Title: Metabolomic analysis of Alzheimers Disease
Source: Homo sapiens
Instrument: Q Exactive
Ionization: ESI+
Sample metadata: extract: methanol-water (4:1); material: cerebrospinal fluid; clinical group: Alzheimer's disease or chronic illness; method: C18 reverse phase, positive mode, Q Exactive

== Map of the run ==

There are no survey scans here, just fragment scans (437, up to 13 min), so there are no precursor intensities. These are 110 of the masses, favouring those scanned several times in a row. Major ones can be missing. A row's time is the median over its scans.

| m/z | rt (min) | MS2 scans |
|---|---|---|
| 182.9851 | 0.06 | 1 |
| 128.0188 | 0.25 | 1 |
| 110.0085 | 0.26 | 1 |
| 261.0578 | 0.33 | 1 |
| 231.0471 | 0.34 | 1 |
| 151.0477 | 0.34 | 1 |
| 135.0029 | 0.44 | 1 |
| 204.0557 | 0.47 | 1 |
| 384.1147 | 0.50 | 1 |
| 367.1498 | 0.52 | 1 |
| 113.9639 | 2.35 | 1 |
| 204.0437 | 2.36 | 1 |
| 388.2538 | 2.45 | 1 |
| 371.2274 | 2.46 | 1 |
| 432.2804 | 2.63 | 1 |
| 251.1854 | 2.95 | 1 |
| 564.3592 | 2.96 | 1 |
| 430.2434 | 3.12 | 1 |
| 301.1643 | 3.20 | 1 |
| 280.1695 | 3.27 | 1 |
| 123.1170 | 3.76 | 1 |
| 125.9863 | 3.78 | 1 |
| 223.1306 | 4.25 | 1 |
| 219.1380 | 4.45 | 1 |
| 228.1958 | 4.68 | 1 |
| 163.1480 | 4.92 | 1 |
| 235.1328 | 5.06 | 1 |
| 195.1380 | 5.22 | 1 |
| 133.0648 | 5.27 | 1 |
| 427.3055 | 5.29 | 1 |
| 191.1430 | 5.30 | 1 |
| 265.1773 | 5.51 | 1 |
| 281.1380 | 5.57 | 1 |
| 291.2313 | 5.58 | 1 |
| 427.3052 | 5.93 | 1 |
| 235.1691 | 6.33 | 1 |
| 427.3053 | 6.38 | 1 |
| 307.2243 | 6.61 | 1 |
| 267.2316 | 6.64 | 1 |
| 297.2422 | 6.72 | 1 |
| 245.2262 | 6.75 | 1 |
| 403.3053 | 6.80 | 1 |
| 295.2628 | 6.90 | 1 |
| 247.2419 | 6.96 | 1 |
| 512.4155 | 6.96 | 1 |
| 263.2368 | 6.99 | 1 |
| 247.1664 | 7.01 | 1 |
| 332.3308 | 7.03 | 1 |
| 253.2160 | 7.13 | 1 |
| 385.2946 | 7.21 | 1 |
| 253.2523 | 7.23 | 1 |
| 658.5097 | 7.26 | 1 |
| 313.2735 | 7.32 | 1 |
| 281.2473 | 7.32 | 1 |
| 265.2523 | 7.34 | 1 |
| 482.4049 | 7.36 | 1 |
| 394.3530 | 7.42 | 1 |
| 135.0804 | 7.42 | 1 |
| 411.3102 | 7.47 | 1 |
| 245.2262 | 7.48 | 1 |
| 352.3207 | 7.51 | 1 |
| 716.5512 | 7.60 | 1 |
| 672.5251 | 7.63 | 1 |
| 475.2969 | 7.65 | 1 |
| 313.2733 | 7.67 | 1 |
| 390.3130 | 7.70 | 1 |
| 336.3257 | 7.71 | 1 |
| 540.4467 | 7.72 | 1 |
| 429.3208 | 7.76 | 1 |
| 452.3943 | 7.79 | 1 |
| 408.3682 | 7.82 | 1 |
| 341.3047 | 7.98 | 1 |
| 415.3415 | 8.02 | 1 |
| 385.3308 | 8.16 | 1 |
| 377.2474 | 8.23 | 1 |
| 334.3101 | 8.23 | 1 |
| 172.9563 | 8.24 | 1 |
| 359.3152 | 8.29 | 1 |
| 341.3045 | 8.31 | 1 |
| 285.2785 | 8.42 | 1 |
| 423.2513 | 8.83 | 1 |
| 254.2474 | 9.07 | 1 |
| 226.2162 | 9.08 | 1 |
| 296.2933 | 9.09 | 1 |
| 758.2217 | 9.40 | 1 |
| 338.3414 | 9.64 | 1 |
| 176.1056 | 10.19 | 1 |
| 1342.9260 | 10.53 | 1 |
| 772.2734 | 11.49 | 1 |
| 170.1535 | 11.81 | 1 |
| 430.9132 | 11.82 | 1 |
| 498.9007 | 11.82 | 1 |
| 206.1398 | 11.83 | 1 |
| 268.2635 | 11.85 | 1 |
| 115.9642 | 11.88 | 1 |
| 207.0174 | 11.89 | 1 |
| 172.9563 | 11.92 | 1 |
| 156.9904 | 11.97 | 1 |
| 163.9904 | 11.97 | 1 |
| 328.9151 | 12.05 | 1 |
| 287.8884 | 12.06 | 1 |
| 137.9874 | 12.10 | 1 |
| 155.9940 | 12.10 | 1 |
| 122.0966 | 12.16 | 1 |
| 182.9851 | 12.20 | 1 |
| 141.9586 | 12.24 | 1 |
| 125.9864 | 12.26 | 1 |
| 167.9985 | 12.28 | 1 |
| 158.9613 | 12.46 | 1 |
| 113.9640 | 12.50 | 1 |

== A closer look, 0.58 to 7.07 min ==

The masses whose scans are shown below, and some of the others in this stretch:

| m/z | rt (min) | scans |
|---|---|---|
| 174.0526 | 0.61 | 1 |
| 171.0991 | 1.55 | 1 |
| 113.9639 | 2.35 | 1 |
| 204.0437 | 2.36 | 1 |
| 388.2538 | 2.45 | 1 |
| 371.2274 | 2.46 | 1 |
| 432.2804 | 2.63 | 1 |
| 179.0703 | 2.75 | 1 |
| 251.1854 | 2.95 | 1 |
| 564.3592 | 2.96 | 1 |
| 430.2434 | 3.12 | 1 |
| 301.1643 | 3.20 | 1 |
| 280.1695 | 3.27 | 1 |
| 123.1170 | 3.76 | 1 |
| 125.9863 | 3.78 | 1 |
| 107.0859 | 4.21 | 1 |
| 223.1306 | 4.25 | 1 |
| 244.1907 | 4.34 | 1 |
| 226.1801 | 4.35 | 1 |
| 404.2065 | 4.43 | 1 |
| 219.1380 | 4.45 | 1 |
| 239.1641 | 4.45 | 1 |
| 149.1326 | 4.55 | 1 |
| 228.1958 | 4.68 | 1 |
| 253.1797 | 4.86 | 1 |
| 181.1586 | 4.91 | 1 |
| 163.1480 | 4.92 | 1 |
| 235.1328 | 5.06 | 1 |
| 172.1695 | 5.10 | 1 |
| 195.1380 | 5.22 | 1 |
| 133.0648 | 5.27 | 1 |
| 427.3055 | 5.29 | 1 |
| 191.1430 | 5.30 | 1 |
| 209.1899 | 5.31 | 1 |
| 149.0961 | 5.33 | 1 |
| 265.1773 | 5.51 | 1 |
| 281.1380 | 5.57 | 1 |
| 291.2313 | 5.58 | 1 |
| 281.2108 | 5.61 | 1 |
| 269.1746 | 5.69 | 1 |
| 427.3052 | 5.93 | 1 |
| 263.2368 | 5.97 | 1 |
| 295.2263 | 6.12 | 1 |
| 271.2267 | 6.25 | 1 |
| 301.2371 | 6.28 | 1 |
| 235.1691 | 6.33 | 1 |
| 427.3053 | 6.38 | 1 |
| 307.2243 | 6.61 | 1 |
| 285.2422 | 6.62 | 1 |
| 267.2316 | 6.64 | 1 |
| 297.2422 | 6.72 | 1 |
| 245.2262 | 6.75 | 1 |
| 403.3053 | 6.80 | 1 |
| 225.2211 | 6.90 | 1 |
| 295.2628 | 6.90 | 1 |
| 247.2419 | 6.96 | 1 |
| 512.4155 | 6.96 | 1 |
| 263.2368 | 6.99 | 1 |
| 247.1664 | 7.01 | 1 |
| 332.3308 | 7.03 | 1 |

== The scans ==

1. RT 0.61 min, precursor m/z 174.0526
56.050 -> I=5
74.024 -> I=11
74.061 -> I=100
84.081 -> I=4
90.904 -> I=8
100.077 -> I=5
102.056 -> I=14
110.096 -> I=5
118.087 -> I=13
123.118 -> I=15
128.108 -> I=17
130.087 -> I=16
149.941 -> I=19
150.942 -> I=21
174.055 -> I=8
Best ion formula, uncertain: C8H9NNaO2+. This ion alone may not settle the call.

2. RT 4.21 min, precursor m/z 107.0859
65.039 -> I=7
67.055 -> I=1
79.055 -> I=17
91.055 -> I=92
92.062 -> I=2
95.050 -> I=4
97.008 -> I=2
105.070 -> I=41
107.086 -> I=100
Fragments: 91.055 C7H7+, 79.055 C6H7+, 65.039 C5H5+. Ion formula C8H11+; adduct and structure open. Confidence 1.00.
Possible structures for C8H12O [M+H-H2O]+ (probability): 2,5-dimethylcyclohexa-2,4-dien-1-ol, CC1=CC=C(C)C(O)C1, p=7%; 1,5-dimethylcyclohexa-2,4-dien-1-ol, CC1=CC=CC(C)(O)C1, p=6%; 1,4-dimethylcyclohexa-2,4-dien-1-ol, CC1=CCC(C)(O)C=C1, p=5%; something else, p=82%

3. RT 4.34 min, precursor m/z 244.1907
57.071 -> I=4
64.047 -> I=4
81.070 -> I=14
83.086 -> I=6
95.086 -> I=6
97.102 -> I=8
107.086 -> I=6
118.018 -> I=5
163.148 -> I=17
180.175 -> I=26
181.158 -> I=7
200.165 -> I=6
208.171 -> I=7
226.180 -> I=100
Fragment formulas: 226.180 C13H24NO2+, 180.175 C12H22N+. Ion C13H26NO3+, likely [M+H]+ of C13H25NO3; structure open. Confidence 0.96.
Possible structures for C13H25NO3 [M+H]+ (probability): 13-amino-13-oxotridecanoic acid, NC(=O)CCCCCCCCCCCC(=O)O (in silico), p=21%; something else, p=79%

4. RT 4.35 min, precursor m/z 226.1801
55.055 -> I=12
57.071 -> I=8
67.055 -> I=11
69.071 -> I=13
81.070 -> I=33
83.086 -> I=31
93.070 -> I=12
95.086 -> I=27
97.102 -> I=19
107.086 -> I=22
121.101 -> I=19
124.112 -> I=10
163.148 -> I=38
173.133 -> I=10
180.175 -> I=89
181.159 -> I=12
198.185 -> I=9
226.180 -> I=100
Appears at about the same time as scan 3, and the two masses fit one molecule, C13H25NO3, as [M+H]+ there and [M+H-H2O]+ here. That would make the ion C13H24NO2+.
Possible structures (probability): 13-amino-13-oxotridecanoic acid, NC(=O)CCCCCCCCCCCC(=O)O as [M+H-H2O]+ (in silico), p=9%; azacyclotetradecane-2,14-dione, O=C1CCCCCCCCCCCC(=O)N1 as [M+H]+, p=3%; 12-(methylamino)-12-oxododecanoic acid, CNC(=O)CCCCCCCCCCC(=O)O as [M+H-H2O]+, p=3%; something else, p=85%

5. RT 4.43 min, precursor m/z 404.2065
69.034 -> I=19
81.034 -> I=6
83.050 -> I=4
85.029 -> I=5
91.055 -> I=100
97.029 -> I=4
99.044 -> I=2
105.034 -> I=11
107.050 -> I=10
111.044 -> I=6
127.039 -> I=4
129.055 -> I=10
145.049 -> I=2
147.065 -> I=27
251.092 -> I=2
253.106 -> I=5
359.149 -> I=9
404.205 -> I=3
Peaks explained: 147.065 C6H11O4+, 91.055 C7H7+. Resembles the [M+NH4]+ spectrum of Eplerenone (COC(=O)C1C=C2CC(=O)CCC2(C)C23OC2CC2(C)C(CCC24CCC(=O)O4)C13, m/z 432.2381); the precursor differs by -C2H4. 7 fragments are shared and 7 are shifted. Formula C22H26O6, [M+NH4]+. The link is tentative.

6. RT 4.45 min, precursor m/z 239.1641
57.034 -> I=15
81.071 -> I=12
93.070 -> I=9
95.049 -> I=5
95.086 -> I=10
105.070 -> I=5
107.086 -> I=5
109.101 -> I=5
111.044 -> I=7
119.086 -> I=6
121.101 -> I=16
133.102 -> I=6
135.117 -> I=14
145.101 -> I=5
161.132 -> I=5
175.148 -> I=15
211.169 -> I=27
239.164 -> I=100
Assigned ions: 211.169 C13H23O2+, 175.148 C13H19+, 121.101 C9H13+, 57.034 C3H5O+. Ion formula C14H23O3+; adduct and structure open. Confidence 0.99.

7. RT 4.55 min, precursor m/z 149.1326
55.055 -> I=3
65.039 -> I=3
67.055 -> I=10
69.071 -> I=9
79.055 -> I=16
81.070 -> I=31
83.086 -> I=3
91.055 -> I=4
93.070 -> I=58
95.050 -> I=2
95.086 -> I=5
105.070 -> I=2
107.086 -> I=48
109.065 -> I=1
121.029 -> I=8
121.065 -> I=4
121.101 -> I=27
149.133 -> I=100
Assigned ions: 107.086 C8H11+, 93.070 C7H9+. Ion formula C11H17+; adduct and structure open. Confidence 1.00.

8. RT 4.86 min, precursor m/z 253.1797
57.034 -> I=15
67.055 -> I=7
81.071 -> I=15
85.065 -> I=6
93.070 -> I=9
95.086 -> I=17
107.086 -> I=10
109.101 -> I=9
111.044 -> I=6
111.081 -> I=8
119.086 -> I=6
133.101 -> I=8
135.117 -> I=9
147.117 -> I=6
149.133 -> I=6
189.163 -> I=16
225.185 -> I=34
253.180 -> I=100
Assigned ions: 225.185 C14H25O2+, 95.086 C7H11+. Ion formula C15H25O3+; adduct and structure open. Confidence 1.00.

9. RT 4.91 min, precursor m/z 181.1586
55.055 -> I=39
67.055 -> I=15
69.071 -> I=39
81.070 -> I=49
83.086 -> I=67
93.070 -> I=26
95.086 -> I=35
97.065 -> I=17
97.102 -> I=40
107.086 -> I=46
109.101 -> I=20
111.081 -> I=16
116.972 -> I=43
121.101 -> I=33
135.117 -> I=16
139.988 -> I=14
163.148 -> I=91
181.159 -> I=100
Ion formula C12H21O+; adduct and structure open. Confidence 1.00.

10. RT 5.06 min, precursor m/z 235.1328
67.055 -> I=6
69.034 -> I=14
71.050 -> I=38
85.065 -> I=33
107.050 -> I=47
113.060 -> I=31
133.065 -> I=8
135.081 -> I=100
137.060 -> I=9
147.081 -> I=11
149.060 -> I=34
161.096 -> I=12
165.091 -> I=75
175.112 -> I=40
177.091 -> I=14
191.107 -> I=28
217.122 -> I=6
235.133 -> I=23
Assigned product ions: 165.091 C10H13O2+, 135.081 C9H11O+, 107.050 C7H7O+. Ion formula C14H19O3+; adduct and structure open. Confidence 1.00.

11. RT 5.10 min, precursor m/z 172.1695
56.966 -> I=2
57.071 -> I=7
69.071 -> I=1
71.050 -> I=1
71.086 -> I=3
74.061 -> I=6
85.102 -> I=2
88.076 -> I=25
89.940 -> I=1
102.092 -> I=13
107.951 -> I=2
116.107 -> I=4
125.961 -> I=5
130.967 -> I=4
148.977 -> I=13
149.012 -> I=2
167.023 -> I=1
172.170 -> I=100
Peaks explained: 102.092 C5H12NO+, 88.076 C4H10NO+, 57.071 C4H9+. Ion C10H22NO+, likely [M+H]+ of C10H21NO; structure open. Confidence 1.00. Likely class: Fatty Acyls.
Possible structures for C10H21NO [M+H]+ (probability): Decanamide, CCCCCCCCCC(N)=O, p=49%; something else, p=51%

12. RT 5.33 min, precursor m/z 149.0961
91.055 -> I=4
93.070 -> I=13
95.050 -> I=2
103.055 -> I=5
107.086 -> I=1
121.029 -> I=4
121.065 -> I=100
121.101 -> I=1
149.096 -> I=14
Peaks explained: 121.065 C8H9O+, 103.055 C8H7+, 93.070 C7H9+, 91.055 C7H7+. Ion formula C10H13O+; adduct and structure open. Confidence 1.00.

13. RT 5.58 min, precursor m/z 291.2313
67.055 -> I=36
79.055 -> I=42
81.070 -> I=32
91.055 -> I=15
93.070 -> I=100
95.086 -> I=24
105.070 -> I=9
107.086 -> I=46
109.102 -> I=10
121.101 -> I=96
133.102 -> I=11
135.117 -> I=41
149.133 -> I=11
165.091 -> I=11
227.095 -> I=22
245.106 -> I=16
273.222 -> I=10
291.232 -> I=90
Assigned product ions: 135.117 C10H15+, 121.101 C9H13+, 107.086 C8H11+, 93.070 C7H9+, 79.055 C6H7+, 67.055 C5H7+. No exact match. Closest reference: FA 18:3;O ([M+H-H2O]+ 277.2162), shifted by +14.0157 (+CH2). (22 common, 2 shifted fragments) Ion formula C19H31O2+. Most simply one more CH2 (methylated form or homolog), position undetermined. The link is tentative.

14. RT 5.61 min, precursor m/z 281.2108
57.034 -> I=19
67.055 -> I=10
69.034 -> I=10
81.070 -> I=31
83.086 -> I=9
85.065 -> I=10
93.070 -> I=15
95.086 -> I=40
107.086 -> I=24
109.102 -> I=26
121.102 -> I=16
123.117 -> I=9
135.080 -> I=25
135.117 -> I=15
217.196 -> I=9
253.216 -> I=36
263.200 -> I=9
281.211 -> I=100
Fragments: 253.216 C16H29O2+, 109.102 C8H13+, 95.086 C7H11+, 81.070 C6H9+. Ion formula C17H29O3+; adduct and structure open. Confidence 0.98.

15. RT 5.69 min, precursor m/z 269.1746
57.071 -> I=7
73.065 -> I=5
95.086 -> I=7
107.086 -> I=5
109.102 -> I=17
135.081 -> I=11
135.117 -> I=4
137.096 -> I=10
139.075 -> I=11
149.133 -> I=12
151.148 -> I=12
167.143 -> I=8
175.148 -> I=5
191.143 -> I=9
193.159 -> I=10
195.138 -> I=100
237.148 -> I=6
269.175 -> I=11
Fragment formulas: 195.138 C12H19O2+, 151.148 C11H19+, 109.102 C8H13+. Ion C15H25O4+, likely [M+H]+ of C15H24O4; structure open. Confidence 0.91.

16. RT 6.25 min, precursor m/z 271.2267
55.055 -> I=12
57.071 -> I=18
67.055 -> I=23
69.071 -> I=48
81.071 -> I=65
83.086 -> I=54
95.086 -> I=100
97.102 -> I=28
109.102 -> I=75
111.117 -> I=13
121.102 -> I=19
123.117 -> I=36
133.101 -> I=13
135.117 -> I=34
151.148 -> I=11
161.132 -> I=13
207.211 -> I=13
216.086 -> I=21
Assigned ions: 109.102 C8H13+, 95.086 C7H11+, 81.071 C6H9+. Ion C16H31O3+, likely [M+H]+ of C16H30O3; structure open. Confidence 0.90. Likely class: Fatty Acyls.

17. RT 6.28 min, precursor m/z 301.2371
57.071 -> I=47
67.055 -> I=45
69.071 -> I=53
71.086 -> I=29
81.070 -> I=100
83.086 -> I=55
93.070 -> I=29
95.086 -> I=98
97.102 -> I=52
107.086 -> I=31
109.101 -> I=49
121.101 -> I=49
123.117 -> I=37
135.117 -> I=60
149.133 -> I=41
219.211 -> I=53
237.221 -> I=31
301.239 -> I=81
Assigned ions: 95.086 C7H11+, 81.070 C6H9+. Ion C17H33O4+, likely [M+H]+ of C17H32O4; structure open. Confidence 0.99. Likely class: Fatty Acyls.
Possible structures for C17H32O4 [M+H]+ (probability): Heptadecanedioic acid, O=C(O)CCCCCCCCCCCCCCCC(=O)O, p=46%; something else, p=54%

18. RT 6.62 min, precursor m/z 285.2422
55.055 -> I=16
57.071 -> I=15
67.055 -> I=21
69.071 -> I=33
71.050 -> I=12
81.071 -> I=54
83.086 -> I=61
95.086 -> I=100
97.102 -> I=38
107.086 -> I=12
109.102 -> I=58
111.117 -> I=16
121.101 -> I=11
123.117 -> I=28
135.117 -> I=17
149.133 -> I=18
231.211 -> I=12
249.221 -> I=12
Fragments: 109.102 C8H13+, 97.102 C7H13+, 95.086 C7H11+, 83.086 C6H11+, 81.071 C6H9+, 69.071 C5H9+. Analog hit: FA 16:1 | [M+H]+ | delta +30.0106 | +CH2O. 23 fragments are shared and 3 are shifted. So [M+H]+ of C17H32O3. The formula is firmer than the structure.

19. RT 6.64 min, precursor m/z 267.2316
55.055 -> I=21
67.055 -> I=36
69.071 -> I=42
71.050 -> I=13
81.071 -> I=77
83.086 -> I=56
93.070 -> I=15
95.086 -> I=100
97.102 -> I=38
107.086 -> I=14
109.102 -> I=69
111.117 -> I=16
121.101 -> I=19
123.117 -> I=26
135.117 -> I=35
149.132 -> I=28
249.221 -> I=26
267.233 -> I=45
Appears at about the same time as scan 18, and the two masses fit one molecule, C17H32O3, as [M+H]+ there and [M+H-H2O]+ here. So this ion is probably C17H31O2+.

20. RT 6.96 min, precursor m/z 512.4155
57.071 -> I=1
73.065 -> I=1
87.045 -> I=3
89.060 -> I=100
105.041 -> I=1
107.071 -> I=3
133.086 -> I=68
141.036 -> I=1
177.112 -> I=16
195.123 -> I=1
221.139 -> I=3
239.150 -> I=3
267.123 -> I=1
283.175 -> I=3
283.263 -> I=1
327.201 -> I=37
Assigned ions: 177.112 C8H17O4+, 133.086 C6H13O3+, 89.060 C4H9O2+. Ion C26H58NO8+, likely [M+NH4]+ of C26H54O8; structure open. Confidence 0.96. Likely class: Organooxygen compounds.

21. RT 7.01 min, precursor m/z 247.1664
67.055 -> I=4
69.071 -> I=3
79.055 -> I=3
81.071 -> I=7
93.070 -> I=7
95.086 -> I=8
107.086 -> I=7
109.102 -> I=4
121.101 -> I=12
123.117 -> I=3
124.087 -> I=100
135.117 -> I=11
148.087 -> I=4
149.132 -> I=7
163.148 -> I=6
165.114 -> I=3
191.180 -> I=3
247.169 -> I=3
Assigned ions: 124.087 C6H10N3+, 95.086 C7H11+. Ion formula C12H19N6+; adduct and structure open. Confidence 0.98.

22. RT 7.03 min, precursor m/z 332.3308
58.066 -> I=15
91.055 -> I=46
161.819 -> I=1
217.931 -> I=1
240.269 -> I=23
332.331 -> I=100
[M]+ of C23H42N: Benzyl-dimethyl-tetradecylammonium, CCCCCCCCCCCCCC[N+](C)(C)Cc1ccccc1, or an isomer much like it. Confidence 0.97. Likely class: Benzene and substituted derivatives.

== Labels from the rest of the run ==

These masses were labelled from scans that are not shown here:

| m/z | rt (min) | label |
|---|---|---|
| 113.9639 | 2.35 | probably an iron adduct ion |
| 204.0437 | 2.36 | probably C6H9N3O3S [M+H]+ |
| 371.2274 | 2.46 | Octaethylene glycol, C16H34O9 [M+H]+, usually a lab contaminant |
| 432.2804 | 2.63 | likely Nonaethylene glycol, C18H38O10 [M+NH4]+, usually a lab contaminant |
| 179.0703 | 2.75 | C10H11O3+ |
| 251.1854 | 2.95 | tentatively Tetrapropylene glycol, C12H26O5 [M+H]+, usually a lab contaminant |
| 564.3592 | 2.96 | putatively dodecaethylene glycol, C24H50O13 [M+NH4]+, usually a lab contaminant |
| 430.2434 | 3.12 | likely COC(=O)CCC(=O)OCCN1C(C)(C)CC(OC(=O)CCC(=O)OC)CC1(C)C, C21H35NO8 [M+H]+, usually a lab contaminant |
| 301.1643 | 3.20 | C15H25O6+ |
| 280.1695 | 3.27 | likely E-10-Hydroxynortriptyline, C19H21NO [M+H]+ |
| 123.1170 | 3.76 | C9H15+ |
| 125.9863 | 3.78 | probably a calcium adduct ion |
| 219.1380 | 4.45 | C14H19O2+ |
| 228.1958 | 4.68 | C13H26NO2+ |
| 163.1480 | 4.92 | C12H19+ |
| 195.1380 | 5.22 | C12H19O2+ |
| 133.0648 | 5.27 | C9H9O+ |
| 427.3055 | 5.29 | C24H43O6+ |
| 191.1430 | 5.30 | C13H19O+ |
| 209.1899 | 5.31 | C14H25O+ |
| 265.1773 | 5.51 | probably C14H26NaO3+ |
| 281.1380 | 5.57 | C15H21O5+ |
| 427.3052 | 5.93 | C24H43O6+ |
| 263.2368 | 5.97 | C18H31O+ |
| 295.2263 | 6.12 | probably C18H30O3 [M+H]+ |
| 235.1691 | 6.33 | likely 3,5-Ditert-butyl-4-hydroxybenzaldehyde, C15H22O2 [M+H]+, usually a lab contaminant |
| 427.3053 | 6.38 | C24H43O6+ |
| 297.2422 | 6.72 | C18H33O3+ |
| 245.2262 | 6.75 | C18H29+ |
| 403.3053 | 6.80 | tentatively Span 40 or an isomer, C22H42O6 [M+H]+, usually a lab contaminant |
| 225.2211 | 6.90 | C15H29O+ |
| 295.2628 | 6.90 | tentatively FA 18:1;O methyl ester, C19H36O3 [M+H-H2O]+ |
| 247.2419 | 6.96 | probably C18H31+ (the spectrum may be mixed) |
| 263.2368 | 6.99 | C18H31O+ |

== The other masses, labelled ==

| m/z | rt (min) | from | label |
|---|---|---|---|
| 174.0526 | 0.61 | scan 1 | tentatively C8H9NNaO2+ |
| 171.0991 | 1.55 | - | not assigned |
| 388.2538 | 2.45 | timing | probably [M+NH4]+ of the molecule that gives 371.2274 (Octaethylene glycol), usually a lab contaminant |
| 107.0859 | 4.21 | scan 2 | C8H11+ |
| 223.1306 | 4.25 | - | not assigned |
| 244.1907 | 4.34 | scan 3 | probably C13H25NO3 [M+H]+ |
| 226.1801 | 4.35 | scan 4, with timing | probably [M+H-H2O]+ of the molecule that gives 244.1907 (C13H25NO3) |
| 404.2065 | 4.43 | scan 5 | probably C22H26O6 [M+NH4]+ |
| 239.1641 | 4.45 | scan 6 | C14H23O3+ |
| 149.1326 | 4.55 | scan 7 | C11H17+ |
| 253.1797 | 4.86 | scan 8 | C15H25O3+ |
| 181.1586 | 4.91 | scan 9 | C12H21O+ |
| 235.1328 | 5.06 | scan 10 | C14H19O3+ |
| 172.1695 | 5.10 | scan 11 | probably C10H21NO [M+H]+ |
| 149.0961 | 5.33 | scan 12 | C10H13O+ |
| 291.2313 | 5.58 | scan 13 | C19H31O2+ |
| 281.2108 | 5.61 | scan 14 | C17H29O3+ |
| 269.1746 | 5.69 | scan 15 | probably C15H24O4 [M+H]+ |
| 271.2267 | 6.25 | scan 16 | probably C16H30O3 [M+H]+ |
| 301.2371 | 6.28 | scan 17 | probably C17H32O4 [M+H]+ |
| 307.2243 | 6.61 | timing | probably [M+Na]+ of the molecule that gives 285.2422 (C17H32O3) |
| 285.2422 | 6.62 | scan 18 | probably C17H32O3 [M+H]+ |
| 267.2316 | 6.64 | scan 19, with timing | probably [M+H-H2O]+ of the molecule that gives 285.2422 (C17H32O3) |
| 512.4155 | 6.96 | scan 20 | probably C26H54O8 [M+NH4]+, in a PEG-type series, so probably a contaminant |
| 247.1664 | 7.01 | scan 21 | C12H19N6+ |
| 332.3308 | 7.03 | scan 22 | Benzyl-dimethyl-tetradecylammonium or an isomer, C23H42N [M]+, usually a lab contaminant |

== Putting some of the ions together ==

- At 2.46 min, 2 masses probably come from one molecule, Octaethylene glycol (C16H34O9), usually a lab contaminant: 371.2274 [M+H]+ and 388.2538 [M+NH4]+.
- At 4.34 min, 2 masses probably come from one molecule, C13H25NO3: 244.1907 [M+H]+ and 226.1801 [M+H-H2O]+.
- At 6.62 min, 3 masses probably come from one molecule, C17H32O3: 285.2422 [M+H]+, 307.2243 [M+Na]+ and 267.2316 [M+H-H2O]+.